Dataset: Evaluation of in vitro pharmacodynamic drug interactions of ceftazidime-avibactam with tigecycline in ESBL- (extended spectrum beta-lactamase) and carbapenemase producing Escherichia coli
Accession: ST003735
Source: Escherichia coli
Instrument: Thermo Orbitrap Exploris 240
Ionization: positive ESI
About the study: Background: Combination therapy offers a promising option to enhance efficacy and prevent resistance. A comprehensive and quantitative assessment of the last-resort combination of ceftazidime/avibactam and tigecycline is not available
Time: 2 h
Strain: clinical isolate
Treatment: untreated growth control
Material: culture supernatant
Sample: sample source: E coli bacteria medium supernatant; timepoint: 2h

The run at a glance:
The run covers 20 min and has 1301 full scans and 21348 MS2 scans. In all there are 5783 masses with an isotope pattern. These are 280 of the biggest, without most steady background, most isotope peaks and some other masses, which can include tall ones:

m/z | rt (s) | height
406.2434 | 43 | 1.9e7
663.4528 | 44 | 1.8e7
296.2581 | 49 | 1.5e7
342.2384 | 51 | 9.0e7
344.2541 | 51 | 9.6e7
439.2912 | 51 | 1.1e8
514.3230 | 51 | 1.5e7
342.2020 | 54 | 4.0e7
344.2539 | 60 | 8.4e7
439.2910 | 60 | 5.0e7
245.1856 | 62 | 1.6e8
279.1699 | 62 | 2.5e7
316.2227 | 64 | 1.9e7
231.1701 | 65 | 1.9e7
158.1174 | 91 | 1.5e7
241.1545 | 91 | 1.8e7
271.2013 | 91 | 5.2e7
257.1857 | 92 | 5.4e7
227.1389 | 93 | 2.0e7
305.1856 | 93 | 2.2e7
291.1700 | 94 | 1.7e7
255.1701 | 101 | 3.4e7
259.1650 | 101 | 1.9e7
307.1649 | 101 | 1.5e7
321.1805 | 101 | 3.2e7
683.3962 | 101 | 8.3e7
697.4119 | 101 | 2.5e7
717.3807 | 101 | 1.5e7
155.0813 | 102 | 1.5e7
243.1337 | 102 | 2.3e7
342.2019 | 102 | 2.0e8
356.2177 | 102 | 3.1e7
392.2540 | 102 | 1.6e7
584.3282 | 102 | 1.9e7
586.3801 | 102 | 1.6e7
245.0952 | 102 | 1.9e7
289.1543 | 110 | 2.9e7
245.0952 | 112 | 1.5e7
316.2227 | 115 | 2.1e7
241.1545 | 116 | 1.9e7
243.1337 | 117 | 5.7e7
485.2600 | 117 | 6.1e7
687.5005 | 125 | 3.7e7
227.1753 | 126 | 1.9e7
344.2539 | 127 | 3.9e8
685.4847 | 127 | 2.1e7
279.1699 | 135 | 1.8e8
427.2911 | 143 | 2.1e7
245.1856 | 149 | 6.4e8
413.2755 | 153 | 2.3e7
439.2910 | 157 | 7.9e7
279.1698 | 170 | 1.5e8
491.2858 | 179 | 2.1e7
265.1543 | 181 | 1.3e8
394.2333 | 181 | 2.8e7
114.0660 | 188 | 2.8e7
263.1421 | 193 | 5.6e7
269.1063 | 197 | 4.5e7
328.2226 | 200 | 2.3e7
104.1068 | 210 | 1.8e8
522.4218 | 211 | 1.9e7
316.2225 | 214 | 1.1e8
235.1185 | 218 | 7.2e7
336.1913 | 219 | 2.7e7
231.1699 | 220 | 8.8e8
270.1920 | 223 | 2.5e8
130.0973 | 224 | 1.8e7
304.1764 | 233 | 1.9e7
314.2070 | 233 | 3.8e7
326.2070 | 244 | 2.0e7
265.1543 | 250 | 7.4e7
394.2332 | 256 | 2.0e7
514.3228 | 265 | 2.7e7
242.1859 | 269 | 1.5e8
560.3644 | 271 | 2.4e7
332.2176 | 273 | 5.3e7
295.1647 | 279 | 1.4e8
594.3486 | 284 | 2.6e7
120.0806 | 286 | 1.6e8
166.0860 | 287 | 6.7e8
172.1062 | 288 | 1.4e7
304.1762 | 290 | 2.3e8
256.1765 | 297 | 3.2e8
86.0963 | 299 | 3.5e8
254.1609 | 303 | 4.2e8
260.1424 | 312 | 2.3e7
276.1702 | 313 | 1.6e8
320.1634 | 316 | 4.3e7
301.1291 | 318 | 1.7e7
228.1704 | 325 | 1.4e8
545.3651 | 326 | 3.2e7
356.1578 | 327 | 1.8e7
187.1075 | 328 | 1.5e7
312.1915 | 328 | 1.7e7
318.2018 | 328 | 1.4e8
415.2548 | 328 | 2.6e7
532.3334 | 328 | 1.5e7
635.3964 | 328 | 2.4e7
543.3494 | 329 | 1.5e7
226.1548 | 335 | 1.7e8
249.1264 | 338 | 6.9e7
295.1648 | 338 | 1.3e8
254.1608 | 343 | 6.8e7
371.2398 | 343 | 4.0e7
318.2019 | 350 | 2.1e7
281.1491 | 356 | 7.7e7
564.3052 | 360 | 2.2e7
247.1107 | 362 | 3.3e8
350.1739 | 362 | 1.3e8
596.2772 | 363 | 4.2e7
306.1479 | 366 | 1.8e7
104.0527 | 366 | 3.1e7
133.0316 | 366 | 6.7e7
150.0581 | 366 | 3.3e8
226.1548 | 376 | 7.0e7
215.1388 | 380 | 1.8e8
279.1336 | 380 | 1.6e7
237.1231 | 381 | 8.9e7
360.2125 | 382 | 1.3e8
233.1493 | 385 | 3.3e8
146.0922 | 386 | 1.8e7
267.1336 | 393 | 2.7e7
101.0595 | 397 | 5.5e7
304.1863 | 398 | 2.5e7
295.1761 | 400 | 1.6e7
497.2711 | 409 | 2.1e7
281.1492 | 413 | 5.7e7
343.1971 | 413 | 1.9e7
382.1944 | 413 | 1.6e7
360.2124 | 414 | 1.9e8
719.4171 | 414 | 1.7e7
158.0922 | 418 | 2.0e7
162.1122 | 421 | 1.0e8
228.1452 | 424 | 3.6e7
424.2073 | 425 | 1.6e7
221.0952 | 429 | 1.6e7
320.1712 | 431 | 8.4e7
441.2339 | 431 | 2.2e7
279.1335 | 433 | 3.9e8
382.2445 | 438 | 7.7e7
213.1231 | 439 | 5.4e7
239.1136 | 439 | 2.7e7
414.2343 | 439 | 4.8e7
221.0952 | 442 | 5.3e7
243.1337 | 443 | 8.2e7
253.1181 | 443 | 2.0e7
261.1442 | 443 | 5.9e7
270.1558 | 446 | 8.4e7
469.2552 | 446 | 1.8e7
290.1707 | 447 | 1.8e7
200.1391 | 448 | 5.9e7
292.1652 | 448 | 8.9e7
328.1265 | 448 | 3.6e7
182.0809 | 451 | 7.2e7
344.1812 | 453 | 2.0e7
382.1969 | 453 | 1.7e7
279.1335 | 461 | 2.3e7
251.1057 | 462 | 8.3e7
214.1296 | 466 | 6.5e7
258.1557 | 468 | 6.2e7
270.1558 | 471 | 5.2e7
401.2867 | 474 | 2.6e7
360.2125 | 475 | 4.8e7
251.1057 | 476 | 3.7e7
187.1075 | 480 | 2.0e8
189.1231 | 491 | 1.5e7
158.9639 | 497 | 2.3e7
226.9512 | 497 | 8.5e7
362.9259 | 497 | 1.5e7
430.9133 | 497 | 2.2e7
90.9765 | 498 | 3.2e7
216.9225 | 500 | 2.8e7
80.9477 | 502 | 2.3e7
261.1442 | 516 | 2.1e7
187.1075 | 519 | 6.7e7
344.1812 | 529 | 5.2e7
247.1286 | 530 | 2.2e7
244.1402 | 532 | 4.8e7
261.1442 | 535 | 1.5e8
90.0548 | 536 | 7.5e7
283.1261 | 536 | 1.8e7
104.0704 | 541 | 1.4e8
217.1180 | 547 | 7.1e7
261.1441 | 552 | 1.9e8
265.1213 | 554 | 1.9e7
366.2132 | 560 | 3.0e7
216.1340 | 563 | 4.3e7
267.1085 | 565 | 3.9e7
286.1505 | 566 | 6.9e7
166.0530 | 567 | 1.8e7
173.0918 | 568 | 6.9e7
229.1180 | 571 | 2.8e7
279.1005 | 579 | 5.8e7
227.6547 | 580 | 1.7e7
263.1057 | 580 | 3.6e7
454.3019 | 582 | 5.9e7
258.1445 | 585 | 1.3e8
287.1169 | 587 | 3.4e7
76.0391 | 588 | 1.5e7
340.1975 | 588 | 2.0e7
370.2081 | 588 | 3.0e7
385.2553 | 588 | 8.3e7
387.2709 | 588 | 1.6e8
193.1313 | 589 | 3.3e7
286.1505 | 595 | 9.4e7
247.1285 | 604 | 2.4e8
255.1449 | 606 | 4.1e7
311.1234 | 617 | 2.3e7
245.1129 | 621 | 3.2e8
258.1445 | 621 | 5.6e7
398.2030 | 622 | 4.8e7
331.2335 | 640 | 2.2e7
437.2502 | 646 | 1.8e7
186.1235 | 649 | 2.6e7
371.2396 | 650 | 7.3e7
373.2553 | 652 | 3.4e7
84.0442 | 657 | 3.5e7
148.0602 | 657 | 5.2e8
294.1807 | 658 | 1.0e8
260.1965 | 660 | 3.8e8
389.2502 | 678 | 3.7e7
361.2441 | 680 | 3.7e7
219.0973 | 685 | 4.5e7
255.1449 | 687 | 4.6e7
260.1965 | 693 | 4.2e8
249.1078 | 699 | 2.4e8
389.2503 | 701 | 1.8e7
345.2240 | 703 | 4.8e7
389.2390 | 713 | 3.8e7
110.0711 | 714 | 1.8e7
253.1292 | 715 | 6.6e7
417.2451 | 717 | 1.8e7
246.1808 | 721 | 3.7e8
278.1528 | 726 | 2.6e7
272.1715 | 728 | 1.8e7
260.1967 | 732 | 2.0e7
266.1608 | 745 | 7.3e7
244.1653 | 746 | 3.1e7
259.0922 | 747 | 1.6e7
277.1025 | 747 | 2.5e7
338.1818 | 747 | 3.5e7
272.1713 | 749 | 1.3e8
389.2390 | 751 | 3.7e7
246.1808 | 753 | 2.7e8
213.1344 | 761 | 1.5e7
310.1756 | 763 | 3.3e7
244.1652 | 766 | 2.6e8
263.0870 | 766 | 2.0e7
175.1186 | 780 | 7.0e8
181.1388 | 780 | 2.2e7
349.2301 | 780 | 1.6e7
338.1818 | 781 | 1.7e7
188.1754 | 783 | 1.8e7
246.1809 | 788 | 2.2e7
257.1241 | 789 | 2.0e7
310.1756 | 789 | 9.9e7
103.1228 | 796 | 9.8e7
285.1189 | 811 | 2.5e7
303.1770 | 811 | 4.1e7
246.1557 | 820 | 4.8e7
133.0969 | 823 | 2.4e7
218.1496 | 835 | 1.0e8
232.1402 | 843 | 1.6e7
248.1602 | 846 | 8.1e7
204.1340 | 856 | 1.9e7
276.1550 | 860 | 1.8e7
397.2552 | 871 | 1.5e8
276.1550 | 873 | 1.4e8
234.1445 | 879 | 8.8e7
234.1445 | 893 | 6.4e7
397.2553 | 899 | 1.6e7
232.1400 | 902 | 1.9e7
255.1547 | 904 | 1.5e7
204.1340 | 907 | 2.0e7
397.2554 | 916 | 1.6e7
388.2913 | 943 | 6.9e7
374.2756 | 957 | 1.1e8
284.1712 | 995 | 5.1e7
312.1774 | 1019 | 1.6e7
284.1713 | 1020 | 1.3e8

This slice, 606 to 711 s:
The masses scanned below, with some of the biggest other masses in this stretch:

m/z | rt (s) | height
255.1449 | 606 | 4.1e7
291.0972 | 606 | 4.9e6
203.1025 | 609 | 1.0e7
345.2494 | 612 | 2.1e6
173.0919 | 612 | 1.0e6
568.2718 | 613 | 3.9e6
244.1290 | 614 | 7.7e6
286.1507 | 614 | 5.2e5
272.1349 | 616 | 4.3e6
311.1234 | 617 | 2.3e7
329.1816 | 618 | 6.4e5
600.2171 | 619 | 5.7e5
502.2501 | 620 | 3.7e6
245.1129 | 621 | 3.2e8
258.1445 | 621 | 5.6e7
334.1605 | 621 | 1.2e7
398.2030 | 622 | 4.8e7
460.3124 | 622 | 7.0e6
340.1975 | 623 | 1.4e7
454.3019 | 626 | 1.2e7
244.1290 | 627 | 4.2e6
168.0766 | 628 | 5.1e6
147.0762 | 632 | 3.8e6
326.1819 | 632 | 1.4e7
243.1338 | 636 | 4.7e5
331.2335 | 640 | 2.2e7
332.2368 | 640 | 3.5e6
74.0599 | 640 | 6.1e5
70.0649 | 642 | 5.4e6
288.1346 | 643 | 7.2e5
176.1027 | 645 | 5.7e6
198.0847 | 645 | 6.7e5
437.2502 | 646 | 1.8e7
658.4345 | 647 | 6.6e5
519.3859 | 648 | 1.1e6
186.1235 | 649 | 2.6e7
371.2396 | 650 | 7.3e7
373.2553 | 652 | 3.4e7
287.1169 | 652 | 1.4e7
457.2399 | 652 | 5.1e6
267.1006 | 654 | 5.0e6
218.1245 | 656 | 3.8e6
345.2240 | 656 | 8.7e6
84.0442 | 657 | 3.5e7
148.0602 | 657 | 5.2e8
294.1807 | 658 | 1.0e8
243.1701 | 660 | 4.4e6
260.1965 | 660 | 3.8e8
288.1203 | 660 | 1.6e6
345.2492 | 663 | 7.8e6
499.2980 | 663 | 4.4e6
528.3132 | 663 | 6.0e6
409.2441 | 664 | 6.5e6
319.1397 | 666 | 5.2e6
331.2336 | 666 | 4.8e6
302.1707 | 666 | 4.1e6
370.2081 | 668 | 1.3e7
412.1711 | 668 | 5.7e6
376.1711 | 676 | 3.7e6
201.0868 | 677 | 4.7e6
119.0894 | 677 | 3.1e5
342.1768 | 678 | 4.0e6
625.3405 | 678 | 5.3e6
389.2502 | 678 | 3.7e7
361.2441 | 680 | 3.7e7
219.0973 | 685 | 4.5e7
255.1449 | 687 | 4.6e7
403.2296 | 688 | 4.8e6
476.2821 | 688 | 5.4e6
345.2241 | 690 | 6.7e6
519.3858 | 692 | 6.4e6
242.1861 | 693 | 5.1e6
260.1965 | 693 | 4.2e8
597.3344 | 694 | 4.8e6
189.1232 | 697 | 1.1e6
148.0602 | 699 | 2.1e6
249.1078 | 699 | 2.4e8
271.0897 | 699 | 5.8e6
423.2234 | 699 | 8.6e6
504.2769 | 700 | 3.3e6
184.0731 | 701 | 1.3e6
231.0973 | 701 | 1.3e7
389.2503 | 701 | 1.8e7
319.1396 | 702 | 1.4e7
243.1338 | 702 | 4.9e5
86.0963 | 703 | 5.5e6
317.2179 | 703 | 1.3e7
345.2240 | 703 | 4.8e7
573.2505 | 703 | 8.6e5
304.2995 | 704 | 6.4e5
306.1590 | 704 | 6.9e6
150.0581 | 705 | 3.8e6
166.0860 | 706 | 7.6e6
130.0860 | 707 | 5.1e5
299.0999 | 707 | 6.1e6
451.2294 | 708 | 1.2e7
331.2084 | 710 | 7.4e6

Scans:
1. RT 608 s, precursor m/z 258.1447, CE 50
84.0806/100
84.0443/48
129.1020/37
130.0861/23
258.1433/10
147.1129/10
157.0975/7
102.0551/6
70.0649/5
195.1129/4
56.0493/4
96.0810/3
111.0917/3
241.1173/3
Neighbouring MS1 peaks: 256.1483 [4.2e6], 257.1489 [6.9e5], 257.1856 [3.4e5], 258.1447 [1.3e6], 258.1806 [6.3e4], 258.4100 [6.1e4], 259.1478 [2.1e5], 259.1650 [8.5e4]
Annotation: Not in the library, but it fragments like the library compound (NC(CCCCNC(=O)CCC(N)C(=O)O)C(=O)O) offset by -18.0106 = -H2O. Ion formula C11H20N3O4+. The formula is firmer than the structure.
Fragment ions:
56.0493: C3H6N+
70.0649: C4H8N+
84.0443: C4H6NO+
84.0806: C5H10N+
102.0551: C4H8NO2+
111.0917: C6H11N2+
129.1020: C6H13N2O+
130.0861: C6H12NO2+
147.1129: C6H15N2O2+
195.1129: C10H15N2O2+ loss of CH5NO2
241.1173: C11H17N2O4+ loss of NH3
258.1433: C11H20N3O4+ precursor

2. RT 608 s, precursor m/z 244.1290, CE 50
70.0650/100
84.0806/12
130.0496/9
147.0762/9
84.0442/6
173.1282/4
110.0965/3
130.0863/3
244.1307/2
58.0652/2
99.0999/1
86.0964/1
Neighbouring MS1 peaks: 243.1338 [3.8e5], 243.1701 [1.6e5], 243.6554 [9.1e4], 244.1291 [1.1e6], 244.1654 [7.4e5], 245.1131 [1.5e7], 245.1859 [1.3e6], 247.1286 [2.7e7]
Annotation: Ion formula C10H18N3O4+; adduct and structure open. Likely class: Carboxylic acids and derivatives.
Fragment ions:
70.0650: C4H8N+
84.0442: C4H6NO+
84.0806: C5H10N+
130.0496: C5H8NO3+
147.0762: C5H11N2O3+ loss of C5H7NO
244.1307: C10H18N3O4+ precursor

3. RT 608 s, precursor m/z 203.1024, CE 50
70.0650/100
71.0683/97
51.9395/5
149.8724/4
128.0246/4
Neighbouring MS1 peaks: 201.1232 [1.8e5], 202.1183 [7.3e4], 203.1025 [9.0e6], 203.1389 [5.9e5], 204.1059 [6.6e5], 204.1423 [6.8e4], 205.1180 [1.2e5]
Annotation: Ion formula C8H15N2O4+; adduct and structure open. Likely class: Carboxylic acids and derivatives.
Fragment ions:
70.0650: C4H8N+

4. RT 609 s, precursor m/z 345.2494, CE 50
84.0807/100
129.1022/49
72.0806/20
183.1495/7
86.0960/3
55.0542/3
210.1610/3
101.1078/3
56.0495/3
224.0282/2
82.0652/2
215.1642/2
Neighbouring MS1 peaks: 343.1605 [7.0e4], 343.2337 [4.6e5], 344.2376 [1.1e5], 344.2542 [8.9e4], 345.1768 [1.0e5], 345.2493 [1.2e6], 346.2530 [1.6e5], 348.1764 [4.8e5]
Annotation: Ion C16H33N4O4+, likely [M+H]+ of C16H32N4O4; structure open. Likely class: Polypeptides.
Fragment ions:
72.0806: C4H10N+
84.0807: C5H10N+
129.1022: C6H13N2O+
183.1495: C10H19N2O+

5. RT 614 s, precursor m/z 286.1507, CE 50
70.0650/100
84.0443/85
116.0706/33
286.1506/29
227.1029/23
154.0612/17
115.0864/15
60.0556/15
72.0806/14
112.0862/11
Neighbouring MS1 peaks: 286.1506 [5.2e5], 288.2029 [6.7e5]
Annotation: Ion C11H20N5O4+, likely [M+H]+ of C11H19N5O4; structure open. Likely class: Carboxylic acids and derivatives.
Fragment ions:
70.0650: C4H8N+
72.0806: C4H10N+
84.0443: C4H6NO+
112.0862: C5H10N3+
115.0864: C5H11N2O+
116.0706: C5H10NO2+
154.0612: C6H8N3O2+
227.1029: C10H15N2O4+ loss of CH5N3
286.1506: C11H20N5O4+ precursor

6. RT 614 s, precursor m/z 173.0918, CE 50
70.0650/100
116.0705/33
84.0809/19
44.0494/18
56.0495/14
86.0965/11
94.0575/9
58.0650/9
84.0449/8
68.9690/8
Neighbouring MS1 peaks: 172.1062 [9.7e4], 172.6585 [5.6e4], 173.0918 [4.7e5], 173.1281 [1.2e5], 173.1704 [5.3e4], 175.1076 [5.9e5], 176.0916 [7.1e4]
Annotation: Glycyl-L-proline, NCC(=O)N1CCCC1C(=O)O or a close isomer (C7H12N2O3, [M+H]+). Likely class: Carboxylic acids and derivatives.
Fragment ions:
44.0494: C2H6N+
56.0495: C3H6N+
58.0650: C3H8N+
70.0650: C4H8N+
84.0449: C4H6NO+ loss of C3H7NO2
84.0809: C5H10N+ loss of C2H3NO3
86.0965: C5H12N+ loss of C2HNO3
116.0705: C5H10NO2+ loss of C2H3NO

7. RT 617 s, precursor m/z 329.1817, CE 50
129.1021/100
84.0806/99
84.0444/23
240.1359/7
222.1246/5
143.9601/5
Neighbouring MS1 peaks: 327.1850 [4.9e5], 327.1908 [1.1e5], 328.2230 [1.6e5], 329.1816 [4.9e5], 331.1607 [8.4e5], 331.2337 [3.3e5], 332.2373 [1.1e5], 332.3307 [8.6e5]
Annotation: Tentatively Glu-Lys-Ala, CC(NC(=O)C(CCCCN)NC(=O)C(N)CCC(=O)O)C(=O)O or a related isomer (C14H26N4O6, [M+H-H2O]+).
Structure candidates, most likely first:
Glu-Lys-Ala, CC(NC(=O)C(CCCCN)NC(=O)C(N)CCC(=O)O)C(=O)O as [M+H-H2O]+ (0.28)
CC(NC(=O)C(CCCCN)NC(=O)C1CCC(=O)N1)C(=O)O as [M+H]+ (in silico) (0.04)
none of these (0.68)
Fragment ions:
84.0444: C4H6NO+
84.0806: C5H10N+
129.1021: C6H13N2O+

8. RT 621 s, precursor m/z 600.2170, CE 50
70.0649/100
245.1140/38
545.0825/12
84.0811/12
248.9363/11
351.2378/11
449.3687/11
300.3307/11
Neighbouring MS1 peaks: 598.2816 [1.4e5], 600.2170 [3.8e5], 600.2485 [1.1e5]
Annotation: Small ions: 84.0811 C5H10N+, 70.0649 C4H8N+. Possible markers: 70.0649 (proline immonium). Candidate ion formulas, none certain: C20H44NO15P2+, score 0.20; C25H40NNaO12P+, score 0.18. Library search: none.

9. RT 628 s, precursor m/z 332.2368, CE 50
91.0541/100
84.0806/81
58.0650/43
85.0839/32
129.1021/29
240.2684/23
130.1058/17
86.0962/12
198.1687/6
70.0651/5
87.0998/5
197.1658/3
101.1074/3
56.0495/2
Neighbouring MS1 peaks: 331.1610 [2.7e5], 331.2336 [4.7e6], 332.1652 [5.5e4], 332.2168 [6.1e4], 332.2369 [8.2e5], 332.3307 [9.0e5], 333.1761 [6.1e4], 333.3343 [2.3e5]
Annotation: Tentatively Lys-Ala-Leu, CC(C)CC(NC(=O)C(C)NC(=O)C(N)CCCCN)C(=O)O or a related isomer (C15H30N4O4, [M+H]+). What was isolated is the M+1 isotope of that ion. The spectrum may be mixed.

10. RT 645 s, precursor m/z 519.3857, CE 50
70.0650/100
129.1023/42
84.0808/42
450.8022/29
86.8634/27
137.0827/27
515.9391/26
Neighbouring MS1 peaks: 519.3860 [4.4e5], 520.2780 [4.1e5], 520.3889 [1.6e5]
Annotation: Likely H-Lys-Leu-OH, CC(C)CC(NC(=O)C(N)CCCCN)C(=O)O or a close isomer (C12H25N3O3, [2M+H]+). Likely class: Carboxylic acids and derivatives. Another ion of the same compound would help confirm this.
Fragment ions:
70.0650: C4H8N+
84.0808: C5H10N+
129.1023: C6H13N2O+
137.0827: C6H9N4+

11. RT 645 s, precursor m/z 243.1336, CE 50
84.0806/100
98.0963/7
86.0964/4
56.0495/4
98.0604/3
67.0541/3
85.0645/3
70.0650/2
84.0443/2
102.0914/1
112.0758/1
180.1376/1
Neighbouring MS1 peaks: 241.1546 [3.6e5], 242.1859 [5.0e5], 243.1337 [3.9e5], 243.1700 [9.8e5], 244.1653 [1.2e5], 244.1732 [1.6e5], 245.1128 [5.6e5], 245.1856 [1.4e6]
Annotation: Ion C11H19N2O4+, likely [M+H]+ of C11H18N2O4; structure open. Likely class: Carboxylic acids and derivatives. The spectrum may be mixed.
Structure candidates for C11H18N2O4 [M+H]+, most likely first:
2-amino-6-[(2S)-2-aminopent-4-ynoyl]oxyhexanoic acid, C#CCC(N)C(=O)OCCCCC(N)C(=O)O (0.05)
C#CCOC(=O)N(C)CCCCC(N)C(=O)O (in silico) (0.04)
2-amino-6-(but-3-ynoxycarbonylamino)hexanoic acid, C#CCCOC(=O)NCCCCC(N)C(=O)O (0.04)
C#CCOCC(=O)NCCCCC(N)C(=O)O (in silico) (0.03)
none of these (0.84)
Fragment ions:
84.0806: C5H10N+
86.0964: C5H12N+
98.0963: C6H12N+

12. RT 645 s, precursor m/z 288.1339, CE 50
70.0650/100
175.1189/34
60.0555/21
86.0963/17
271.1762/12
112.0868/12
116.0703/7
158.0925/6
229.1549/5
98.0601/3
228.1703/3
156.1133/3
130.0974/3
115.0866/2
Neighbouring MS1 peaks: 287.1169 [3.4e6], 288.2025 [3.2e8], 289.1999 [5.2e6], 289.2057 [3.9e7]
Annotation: Tentative composition C15H18N3O3+. This spectrum alone may not be enough to confirm it. The spectrum may be mixed.
Fragment ions:
70.0650: C4H8N+
86.0963: C5H12N+
112.0868: C5H10N3+
116.0703: C5H10NO2+
158.0925: C6H12N3O2+

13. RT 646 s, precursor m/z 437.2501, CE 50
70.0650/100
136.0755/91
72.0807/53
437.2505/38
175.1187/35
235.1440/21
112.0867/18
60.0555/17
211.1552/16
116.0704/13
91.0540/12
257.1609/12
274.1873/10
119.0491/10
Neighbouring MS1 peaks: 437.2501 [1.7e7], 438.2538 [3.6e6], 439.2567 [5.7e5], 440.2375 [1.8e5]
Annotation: Tentatively Tyr-Val-Arg, CC(C)C(NC(=O)C(N)Cc1ccc(O)cc1)C(=O)NC(CCCN=C(N)N)C(=O)O or a related isomer (C20H32N6O5, [M+H]+). Likely class: Polypeptides.
Structure candidates for C20H32N6O5 [M+H]+, most likely first:
Tyr-Val-Arg, CC(C)C(NC(=O)C(N)Cc1ccc(O)cc1)C(=O)NC(CCCN=C(N)N)C(=O)O (0.24)
none of these (0.76)
Fragment ions:
70.0650: C4H8N+
72.0807: C4H10N+
91.0540: C7H7+
112.0867: C5H10N3+
116.0704: C5H10NO2+
119.0491: C8H7O+
136.0755: C8H10NO+
175.1187: C6H15N4O2+
211.1552: C10H19N4O+
235.1440: C13H19N2O2+
257.1609: C11H21N4O3+
274.1873: C11H24N5O3+
437.2505: C20H33N6O5+ precursor

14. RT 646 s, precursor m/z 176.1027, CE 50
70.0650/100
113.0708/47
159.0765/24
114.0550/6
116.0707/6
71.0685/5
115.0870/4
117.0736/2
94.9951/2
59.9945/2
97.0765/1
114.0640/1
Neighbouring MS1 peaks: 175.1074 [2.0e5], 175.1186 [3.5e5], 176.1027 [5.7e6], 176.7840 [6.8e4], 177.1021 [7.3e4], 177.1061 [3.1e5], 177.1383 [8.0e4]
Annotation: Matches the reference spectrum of Citrulline. Formula C6H13N3O3, ion [M+H]+, structure N=C(O)NCCCC(N)C(=O)O. Compound class: Carboxylic acids and derivatives.
Fragment ions:
70.0650: C4H8N+
113.0708: C5H9N2O+ loss of CH5NO2
114.0550: C5H8NO2+ loss of CH6N2O
115.0870: C5H11N2O+ loss of CH3NO2
116.0707: C5H10NO2+ (*CCCC(N)C(=O)O)
159.0765: C6H11N2O3+ loss of NH3

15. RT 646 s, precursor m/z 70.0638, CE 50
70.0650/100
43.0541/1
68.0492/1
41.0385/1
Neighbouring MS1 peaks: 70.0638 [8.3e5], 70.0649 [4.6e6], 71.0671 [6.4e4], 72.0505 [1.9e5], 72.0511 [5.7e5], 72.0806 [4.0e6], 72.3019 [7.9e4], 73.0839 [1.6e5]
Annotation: Tentative composition C4H8N+.
Fragment ions:
41.0385: C3H5+ loss of CH3N
43.0541: C3H7+ loss of HCN
70.0650: C4H8N+ precursor

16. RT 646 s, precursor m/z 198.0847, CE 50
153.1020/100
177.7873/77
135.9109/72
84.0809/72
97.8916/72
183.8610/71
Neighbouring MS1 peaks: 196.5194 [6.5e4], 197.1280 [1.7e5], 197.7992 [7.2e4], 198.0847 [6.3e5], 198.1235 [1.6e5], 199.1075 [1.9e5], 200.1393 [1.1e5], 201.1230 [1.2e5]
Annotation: Comes out with scan 14, and together they fit one molecule, C6H13N3O3, as [M+H]+ there and [M+Na]+ here. That would make the ion C6H13N3NaO3+.

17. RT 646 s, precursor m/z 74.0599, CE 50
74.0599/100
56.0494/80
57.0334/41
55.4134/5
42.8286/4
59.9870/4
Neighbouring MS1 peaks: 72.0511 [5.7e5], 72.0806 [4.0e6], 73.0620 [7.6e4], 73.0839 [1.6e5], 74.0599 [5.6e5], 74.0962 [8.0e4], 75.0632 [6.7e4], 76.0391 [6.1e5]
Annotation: Ion C3H8NO+, likely [M+H]+ of C3H7NO; structure open.
Structure candidates for C3H7NO [M+H]+, most likely first:
Aminoacetone, CC(=O)CN (0.37)
Propanamide, CCC(N)=O (0.08)
none of these (0.55)
Fragment ions:
56.0494: C3H6N+ loss of H2O
57.0334: C3H5O+ loss of NH3
74.0599: C3H8NO+ precursor

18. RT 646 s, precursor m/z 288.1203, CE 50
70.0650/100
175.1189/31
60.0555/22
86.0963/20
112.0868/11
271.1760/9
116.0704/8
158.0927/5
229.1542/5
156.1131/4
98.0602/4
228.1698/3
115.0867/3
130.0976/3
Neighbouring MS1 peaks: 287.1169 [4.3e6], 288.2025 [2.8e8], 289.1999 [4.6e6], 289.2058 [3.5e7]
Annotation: Tentatively methionylhistidine, CSCCC(N)C(=O)NC(Cc1cnc[nH]1)C(=O)O or a related isomer (C11H18N4O3S, [M+H]+). Likely class: Carboxylic acids and derivatives. What was isolated is the M+1 isotope of that ion. The spectrum may be mixed.

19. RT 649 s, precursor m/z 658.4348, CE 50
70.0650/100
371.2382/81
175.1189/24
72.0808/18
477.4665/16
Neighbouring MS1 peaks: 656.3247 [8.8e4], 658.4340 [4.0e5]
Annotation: Small ions: 72.0808 C4H10N+, 70.0650 C4H8N+. Possible markers: 70.0650 (proline immonium). No confident formula. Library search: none.

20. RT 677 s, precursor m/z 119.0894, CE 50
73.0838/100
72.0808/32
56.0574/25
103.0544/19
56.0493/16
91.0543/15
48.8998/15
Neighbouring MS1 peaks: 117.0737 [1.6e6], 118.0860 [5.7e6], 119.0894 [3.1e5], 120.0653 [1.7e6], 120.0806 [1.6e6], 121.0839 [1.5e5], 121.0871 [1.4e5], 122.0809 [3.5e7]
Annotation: Losses from the precursor: CH2O2 to 73.0838. No confident formula. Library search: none.

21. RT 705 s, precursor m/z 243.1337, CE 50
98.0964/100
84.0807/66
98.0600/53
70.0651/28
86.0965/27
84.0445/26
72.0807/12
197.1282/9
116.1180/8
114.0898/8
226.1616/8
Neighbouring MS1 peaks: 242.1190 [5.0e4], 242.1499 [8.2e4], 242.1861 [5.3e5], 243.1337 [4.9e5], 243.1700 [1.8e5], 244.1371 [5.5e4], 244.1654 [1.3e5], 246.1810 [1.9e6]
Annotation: Ion formula C11H19N2O4+; adduct and structure open.
Fragment ions:
70.0651: C4H8N+
72.0807: C4H10N+
84.0445: C4H6NO+
84.0807: C5H10N+
86.0965: C5H12N+
98.0600: C5H8NO+
98.0964: C6H12N+
197.1282: C10H17N2O2+ loss of CH2O2

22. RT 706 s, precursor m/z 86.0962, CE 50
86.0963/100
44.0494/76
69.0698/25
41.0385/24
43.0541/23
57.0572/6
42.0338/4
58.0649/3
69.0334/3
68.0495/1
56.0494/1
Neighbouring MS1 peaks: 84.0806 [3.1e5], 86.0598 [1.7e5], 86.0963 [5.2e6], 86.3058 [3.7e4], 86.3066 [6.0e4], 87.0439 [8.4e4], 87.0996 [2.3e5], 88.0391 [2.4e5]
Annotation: Ion formula C5H12N+; adduct and structure open. May be an in-source fragment.
Fragment ions:
41.0385: C3H5+ loss of C2H7N
42.0338: C2H4N+ loss of C3H8
43.0541: C3H7+ loss of C2H5N
44.0494: C2H6N+ loss of C3H6
69.0698: C5H9+ loss of NH3
86.0963: C5H12N+ precursor

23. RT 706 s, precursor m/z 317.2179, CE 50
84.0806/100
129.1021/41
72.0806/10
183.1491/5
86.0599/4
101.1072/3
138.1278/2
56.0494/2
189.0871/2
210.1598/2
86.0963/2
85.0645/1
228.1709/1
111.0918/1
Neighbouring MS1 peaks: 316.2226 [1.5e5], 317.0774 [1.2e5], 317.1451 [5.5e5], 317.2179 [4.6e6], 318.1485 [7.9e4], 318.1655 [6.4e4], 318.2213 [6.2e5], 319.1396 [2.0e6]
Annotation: Ion C14H29N4O4+, likely [M+H]+ of C14H28N4O4; structure open. Likely class: Polypeptides.
Fragment ions:
72.0806: C4H10N+
84.0806: C5H10N+
129.1021: C6H13N2O+
183.1491: C10H19N2O+

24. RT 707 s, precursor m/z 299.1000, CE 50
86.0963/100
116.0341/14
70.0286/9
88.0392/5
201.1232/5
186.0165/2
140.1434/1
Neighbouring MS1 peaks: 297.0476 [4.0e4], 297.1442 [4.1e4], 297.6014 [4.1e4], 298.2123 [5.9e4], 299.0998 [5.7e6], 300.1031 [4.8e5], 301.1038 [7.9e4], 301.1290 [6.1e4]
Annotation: Ion C9H20N2O7P+, likely [M+H]+ of C9H19N2O7P; structure open. Likely class: Carboxylic acids and derivatives.
Structure candidates for C9H19N2O7P [M+H]+, most likely first:
CCC(C)C(N)C(=O)NC(COP(=O)(O)O)C(=O)O (in silico) (0.19)
CC(C)CC(N)C(=O)NC(COP(=O)(O)O)C(=O)O (in silico) (0.04)
none of these (0.77)
Fragment ions:
70.0286: C3H4NO+
86.0963: C5H12N+
88.0392: C3H6NO2+
116.0341: C4H6NO3+
201.1232: C9H17N2O3+ loss of H3PO4

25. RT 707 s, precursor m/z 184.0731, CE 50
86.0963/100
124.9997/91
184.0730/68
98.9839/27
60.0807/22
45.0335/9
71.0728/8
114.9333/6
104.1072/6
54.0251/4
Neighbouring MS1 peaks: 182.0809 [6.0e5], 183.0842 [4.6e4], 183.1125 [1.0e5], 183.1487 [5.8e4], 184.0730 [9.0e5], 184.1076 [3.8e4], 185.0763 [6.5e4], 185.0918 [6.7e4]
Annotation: Ion formula C5H15NO4P+; adduct and structure open.
Fragment ions:
45.0335: C2H5O+
60.0807: C3H10N+
86.0963: C5H12N+ loss of H3PO4
98.9839: H4O4P+ loss of C5H11N
104.1072: C5H14NO+ loss of HPO3
124.9997: C2H6O4P+ loss of C3H9N
184.0730: C5H15NO4P+ precursor

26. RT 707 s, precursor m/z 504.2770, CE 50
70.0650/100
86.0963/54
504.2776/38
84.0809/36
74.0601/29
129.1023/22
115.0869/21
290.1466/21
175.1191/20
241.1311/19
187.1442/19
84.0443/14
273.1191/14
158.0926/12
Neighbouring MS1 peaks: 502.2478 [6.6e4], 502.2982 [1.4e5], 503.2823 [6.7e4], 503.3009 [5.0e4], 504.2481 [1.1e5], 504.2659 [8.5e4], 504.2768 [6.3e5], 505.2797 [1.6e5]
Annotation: Ion formula C20H38N7O8+; adduct and structure open. May be an in-source fragment.
Fragment ions:
70.0650: C4H8N+
74.0601: C3H8NO+
84.0443: C4H6NO+
84.0809: C5H10N+
86.0963: C5H12N+
115.0869: C5H11N2O+
129.1023: C6H13N2O+
158.0926: C6H12N3O2+
175.1191: C6H15N4O2+
187.1442: C9H19N2O2+
273.1191: C10H17N4O5+
504.2776: C20H38N7O8+ precursor

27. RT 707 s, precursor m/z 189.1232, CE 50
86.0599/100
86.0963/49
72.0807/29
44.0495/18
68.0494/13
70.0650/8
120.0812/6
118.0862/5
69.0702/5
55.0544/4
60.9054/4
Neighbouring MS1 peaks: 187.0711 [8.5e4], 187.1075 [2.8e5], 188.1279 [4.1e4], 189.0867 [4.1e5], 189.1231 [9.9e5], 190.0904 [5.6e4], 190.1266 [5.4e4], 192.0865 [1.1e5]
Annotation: Ion formula C8H17N2O3+; adduct and structure open. Likely class: Carboxylic acids and derivatives. May be an in-source fragment.
Fragment ions:
44.0495: C2H6N+
55.0544: C4H7+
68.0494: C4H6N+
69.0702: C5H9+
70.0650: C4H8N+
72.0807: C4H10N+
86.0599: C4H8NO+
86.0963: C5H12N+
118.0862: C5H12NO2+ loss of C3H5NO

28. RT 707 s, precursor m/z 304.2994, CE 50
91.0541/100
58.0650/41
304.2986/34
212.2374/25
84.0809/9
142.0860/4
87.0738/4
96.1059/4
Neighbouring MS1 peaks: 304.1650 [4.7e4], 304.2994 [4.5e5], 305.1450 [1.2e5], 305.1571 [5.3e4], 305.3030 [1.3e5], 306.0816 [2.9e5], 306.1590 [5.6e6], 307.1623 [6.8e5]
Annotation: Ion formula C21H38N+; adduct and structure open. Likely class: Benzene and substituted derivatives.
Fragment ions:
58.0650: C3H8N+
84.0809: C5H10N+
91.0541: C7H7+
212.2374: C14H30N+ loss of C7H8
304.2986: C21H38N+ precursor

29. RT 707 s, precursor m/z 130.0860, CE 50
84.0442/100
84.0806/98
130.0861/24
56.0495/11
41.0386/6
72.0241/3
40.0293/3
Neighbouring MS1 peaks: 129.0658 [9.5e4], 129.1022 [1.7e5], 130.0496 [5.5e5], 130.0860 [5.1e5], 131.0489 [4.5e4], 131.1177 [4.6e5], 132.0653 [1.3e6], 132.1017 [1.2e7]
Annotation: Ion formula C6H12NO2+; adduct and structure open. Likely class: Carboxylic acids and derivatives. May be an in-source fragment.
Fragment ions:
41.0386: C3H5+ loss of C3H7NO2
56.0495: C3H6N+ loss of C3H6O2
84.0442: C4H6NO+ loss of C2H6O
84.0806: C5H10N+ loss of CH2O2
130.0861: C6H12NO2+ precursor

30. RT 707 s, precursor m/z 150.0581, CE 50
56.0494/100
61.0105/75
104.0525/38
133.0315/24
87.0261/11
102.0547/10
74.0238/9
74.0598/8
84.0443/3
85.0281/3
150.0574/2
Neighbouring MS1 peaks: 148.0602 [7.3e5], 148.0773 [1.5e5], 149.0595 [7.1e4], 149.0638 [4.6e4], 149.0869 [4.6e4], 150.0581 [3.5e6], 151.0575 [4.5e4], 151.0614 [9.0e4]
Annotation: Methionine, C5H11NO2S, [M+H]+, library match (level 2). SMILES CSCCC(N)C(=O)O. Belongs to Organic acids and derivatives > Carboxylic acids and derivatives.
Fragment ions:
56.0494: C3H6N+ loss of C2H6O2S
61.0105: C2H5S+ loss of C3H7NO2
74.0238: C2H4NO2+ loss of C3H8S
74.0598: C3H8NO+ loss of C2H4OS
84.0443: C4H6NO+
85.0281: C4H5O2+
87.0261: C4H7S+ loss of CH5NO2
102.0547: C4H8NO2+ loss of CH4S
104.0525: C4H10NS+ loss of CH2O2
133.0315: C5H9O2S+ loss of NH3
150.0574: C5H12NO2S+ precursor

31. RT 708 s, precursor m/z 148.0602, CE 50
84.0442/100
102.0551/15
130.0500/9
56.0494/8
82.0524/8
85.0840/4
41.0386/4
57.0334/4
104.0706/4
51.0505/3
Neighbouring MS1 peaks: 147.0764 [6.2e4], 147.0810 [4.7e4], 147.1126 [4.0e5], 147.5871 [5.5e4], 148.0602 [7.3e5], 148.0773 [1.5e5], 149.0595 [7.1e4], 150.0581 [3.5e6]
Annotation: Ion formula C5H10NO4+; adduct and structure open. Likely class: Carboxylic acids and derivatives.
Fragment ions:
41.0386: C3H5+
56.0494: C3H6N+ loss of C2H4O4
57.0334: C3H5O+ loss of C2H5NO3
84.0442: C4H6NO+ loss of CH2O2 + H2O
102.0551: C4H8NO2+ loss of CH2O2
130.0500: C5H8NO3+ loss of H2O

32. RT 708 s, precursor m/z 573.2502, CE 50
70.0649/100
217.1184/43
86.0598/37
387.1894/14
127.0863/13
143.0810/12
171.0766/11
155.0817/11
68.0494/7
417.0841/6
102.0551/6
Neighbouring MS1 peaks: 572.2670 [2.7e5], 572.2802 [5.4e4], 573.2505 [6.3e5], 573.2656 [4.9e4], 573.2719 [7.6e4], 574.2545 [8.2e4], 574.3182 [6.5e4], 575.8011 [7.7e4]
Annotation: Ion C23H37N6O11+, likely [M+H]+ of C23H36N6O11; structure open.
Fragment ions:
68.0494: C4H6N+
70.0649: C4H8N+
86.0598: C4H8NO+
102.0551: C4H8NO2+
127.0863: C6H11N2O+
143.0810: C6H11N2O2+
155.0817: C7H11N2O2+
171.0766: C7H11N2O3+

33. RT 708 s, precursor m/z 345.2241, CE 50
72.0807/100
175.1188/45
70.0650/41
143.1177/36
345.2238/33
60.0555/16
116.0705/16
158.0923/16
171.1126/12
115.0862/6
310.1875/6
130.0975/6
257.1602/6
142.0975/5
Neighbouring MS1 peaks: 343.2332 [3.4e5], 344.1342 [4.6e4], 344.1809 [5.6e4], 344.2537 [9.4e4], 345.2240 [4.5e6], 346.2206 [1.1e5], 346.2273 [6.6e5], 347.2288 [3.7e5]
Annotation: Ion C14H29N6O4+, likely [M+H]+ of C14H28N6O4; structure open. Likely class: Polypeptides.
Structure candidates for C14H28N6O4 [M+H]+, most likely first:
alanylvalylarginine, CC(N)C(=O)NC(C(=O)NC(CCCN=C(N)N)C(=O)O)C(C)C (0.38)
none of these (0.62)
Fragment ions:
70.0650: C4H8N+
72.0807: C4H10N+
115.0862: C5H11N2O+
116.0705: C5H10NO2+
130.0975: C5H12N3O+
142.0975: C6H12N3O+
143.1177: C7H15N2O+
158.0923: C6H12N3O2+
171.1126: C8H15N2O2+
175.1188: C6H15N4O2+
257.1602: C11H21N4O3+ loss of C3H8N2O
310.1875: C14H24N5O3+ loss of H2O + NH3
345.2238: C14H29N6O4+ precursor

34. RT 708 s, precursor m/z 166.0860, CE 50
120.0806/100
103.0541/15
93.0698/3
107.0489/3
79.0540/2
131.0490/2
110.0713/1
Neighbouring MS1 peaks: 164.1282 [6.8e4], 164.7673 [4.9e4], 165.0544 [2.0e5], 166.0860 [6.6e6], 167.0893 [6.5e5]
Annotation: [M+H]+ of Phenylalanine (C9H11NO2); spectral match. NC(Cc1ccccc1)C(=O)O. (Carboxylic acids and derivatives).
Fragment ions:
79.0540: C6H7+ loss of C3H5NO2
93.0698: C7H9+ loss of C2H3NO2
103.0541: C8H7+ loss of CH5NO2
107.0489: C7H7O+ loss of C2H5NO
120.0806: C8H10N+ loss of CH2O2
131.0490: C9H7O+ loss of H2O + NH3

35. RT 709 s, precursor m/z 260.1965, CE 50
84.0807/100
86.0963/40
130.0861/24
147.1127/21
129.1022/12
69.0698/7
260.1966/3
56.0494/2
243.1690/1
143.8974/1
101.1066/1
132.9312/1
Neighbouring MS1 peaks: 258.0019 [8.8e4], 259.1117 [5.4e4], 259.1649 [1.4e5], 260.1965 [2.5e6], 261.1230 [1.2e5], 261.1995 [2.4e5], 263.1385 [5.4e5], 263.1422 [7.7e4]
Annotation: H-Lys-Leu-OH, C12H25N3O3, [M+H]+, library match (level 2). SMILES CC(C)CC(NC(=O)C(N)CCCCN)C(=O)O The isomer isoleucyl-lysine (CCC(C)C(N)C(=O)NC(CCCCN)C(=O)O) fits about as well. Compound class: Organic acids and derivatives > Carboxylic acids and derivatives.
Fragment ions:
56.0494: C3H6N+
84.0807: C5H10N+
86.0963: C5H12N+
101.1066: C5H13N2+
129.1022: C6H13N2O+
130.0861: C6H12NO2+
147.1127: C6H15N2O2+
260.1966: C12H26N3O3+ precursor

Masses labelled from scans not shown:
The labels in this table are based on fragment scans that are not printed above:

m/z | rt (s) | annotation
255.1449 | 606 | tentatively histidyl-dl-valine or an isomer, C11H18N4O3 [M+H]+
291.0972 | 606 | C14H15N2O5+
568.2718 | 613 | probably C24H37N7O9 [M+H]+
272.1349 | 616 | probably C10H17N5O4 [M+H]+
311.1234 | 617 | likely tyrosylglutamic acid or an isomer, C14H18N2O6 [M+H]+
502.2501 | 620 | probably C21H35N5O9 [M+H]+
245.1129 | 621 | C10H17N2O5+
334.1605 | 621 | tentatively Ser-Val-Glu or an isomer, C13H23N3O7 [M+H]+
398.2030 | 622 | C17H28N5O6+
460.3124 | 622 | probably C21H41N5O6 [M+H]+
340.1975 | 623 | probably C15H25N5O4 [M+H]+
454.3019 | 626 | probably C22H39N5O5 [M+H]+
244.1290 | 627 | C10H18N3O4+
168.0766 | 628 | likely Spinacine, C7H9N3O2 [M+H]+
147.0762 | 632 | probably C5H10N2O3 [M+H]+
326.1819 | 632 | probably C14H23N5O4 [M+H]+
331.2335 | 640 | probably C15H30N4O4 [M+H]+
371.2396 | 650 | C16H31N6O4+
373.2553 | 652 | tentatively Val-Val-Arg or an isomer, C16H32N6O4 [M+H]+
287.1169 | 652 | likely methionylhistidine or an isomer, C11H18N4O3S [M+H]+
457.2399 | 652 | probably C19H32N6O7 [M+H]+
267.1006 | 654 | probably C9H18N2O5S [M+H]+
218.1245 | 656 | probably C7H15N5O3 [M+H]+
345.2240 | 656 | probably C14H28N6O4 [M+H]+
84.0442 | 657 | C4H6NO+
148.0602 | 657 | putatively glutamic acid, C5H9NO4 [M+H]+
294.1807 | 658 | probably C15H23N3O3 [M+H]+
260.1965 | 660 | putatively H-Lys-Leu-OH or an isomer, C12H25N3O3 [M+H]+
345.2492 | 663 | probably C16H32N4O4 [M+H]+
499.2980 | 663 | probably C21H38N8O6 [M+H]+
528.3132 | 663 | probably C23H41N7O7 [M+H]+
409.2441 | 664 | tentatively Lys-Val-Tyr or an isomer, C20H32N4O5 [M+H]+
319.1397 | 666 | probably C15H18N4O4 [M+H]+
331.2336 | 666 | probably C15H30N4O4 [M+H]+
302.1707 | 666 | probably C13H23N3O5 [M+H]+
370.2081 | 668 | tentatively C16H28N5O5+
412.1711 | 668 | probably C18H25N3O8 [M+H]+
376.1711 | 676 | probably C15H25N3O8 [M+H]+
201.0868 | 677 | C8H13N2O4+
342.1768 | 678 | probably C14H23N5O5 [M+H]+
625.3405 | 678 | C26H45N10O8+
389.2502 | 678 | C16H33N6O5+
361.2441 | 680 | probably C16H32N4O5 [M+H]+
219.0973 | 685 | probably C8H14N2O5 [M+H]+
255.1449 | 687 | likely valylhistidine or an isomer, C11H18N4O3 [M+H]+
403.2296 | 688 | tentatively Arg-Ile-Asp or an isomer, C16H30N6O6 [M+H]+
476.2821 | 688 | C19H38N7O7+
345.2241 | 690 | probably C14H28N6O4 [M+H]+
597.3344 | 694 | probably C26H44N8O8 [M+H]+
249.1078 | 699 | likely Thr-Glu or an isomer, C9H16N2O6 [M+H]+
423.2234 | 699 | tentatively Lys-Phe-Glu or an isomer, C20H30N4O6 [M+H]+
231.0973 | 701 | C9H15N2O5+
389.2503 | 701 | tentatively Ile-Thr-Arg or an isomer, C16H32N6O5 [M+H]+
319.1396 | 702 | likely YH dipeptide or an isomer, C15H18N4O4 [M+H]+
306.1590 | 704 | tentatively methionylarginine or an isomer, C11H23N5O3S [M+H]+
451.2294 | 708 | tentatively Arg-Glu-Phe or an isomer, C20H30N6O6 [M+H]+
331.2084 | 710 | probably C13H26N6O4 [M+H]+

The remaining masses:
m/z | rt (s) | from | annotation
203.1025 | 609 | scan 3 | C8H15N2O4+
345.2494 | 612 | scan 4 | probably C16H32N4O4 [M+H]+
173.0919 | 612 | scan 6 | Glycyl-L-proline or an isomer, C7H12N2O3 [M+H]+
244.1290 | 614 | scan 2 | C10H18N3O4+
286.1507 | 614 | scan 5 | probably C11H19N5O4 [M+H]+
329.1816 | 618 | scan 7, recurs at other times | tentatively Glu-Lys-Ala or an isomer, C14H26N4O6 [M+H-H2O]+ (perhaps background, or a peak's tail)
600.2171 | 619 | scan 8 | unknown
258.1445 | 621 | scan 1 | C11H20N3O4+
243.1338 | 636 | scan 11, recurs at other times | probably C11H18N2O4 [M+H]+ (the spectrum may be mixed) (perhaps background, or a peak's tail)
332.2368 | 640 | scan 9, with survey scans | probably an isotope peak of 331.2335
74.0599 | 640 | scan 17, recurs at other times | probably C3H7NO [M+H]+ (perhaps background, or a peak's tail)
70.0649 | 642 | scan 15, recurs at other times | tentatively C4H8N+ (perhaps background, or a peak's tail)
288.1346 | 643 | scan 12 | tentatively C15H18N3O3+ (the spectrum may be mixed)
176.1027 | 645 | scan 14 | putatively Citrulline, C6H13N3O3 [M+H]+
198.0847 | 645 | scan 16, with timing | probably [M+Na]+ of the molecule that gives 176.1027 (putatively Citrulline)
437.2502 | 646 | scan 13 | tentatively Tyr-Val-Arg or an isomer, C20H32N6O5 [M+H]+
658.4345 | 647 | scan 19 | unknown
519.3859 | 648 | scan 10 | likely H-Lys-Leu-OH or an isomer, C12H25N3O3 [2M+H]+
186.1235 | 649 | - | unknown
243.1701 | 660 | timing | probably [M+H-NH3]+ of the molecule that gives 260.1965 (putatively H-Lys-Leu-OH or an isomer)
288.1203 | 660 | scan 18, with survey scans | probably an isotope peak of 287.1169
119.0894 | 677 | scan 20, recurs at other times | unknown (perhaps background, or a peak's tail)
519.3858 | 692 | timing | probably [2M+H]+ of the molecule that gives 260.1965 (putatively H-Lys-Leu-OH or an isomer)
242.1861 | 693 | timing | probably [M+H-H2O]+ of the molecule that gives 260.1965 (putatively H-Lys-Leu-OH or an isomer)
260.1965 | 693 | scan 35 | putatively H-Lys-Leu-OH or an isomer, C12H25N3O3 [M+H]+
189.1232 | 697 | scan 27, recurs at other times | C8H17N2O3+ (perhaps background, or a peak's tail)
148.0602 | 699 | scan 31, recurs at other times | C5H10NO4+ (perhaps background, or a peak's tail)
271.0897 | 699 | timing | probably [M+Na]+ of the molecule that gives 249.1078 (likely Thr-Glu or an isomer)
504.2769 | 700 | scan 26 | C20H38N7O8+
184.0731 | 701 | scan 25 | C5H15NO4P+
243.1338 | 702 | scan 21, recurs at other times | C11H19N2O4+ (perhaps background, or a peak's tail)
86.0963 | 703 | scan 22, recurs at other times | C5H12N+ (perhaps background, or a peak's tail)
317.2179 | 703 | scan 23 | probably C14H28N4O4 [M+H]+
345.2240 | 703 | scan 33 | probably C14H28N6O4 [M+H]+
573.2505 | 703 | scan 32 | probably C23H36N6O11 [M+H]+
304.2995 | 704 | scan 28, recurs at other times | C21H38N+ (perhaps background, or a peak's tail)
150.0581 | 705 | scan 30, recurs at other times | putatively Methionine, C5H11NO2S [M+H]+ (perhaps background, or a peak's tail)
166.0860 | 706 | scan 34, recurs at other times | putatively Phenylalanine, C9H11NO2 [M+H]+ (perhaps background, or a peak's tail)
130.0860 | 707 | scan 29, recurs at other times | C6H12NO2+ (perhaps background, or a peak's tail)
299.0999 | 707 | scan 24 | probably C9H19N2O7P [M+H]+

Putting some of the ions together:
- At 645 s, 2 masses probably come from one molecule, putatively Citrulline (C6H13N3O3): 176.1027 [M+H]+ and 198.0847 [M+Na]+.
- At 660 s, 2 masses probably come from one molecule, putatively H-Lys-Leu-OH or an isomer (C12H25N3O3): 260.1965 [M+H]+ and 243.1701 [M+H-NH3]+.
- At 693 s, 3 masses probably come from one molecule, putatively H-Lys-Leu-OH or an isomer (C12H25N3O3): 260.1965 [M+H]+, 242.1861 [M+H-H2O]+ and 519.3858 [2M+H]+.
- At 699 s, 2 masses probably come from one molecule, likely Thr-Glu or an isomer (C9H16N2O6): 249.1078 [M+H]+ and 271.0897 [M+Na]+.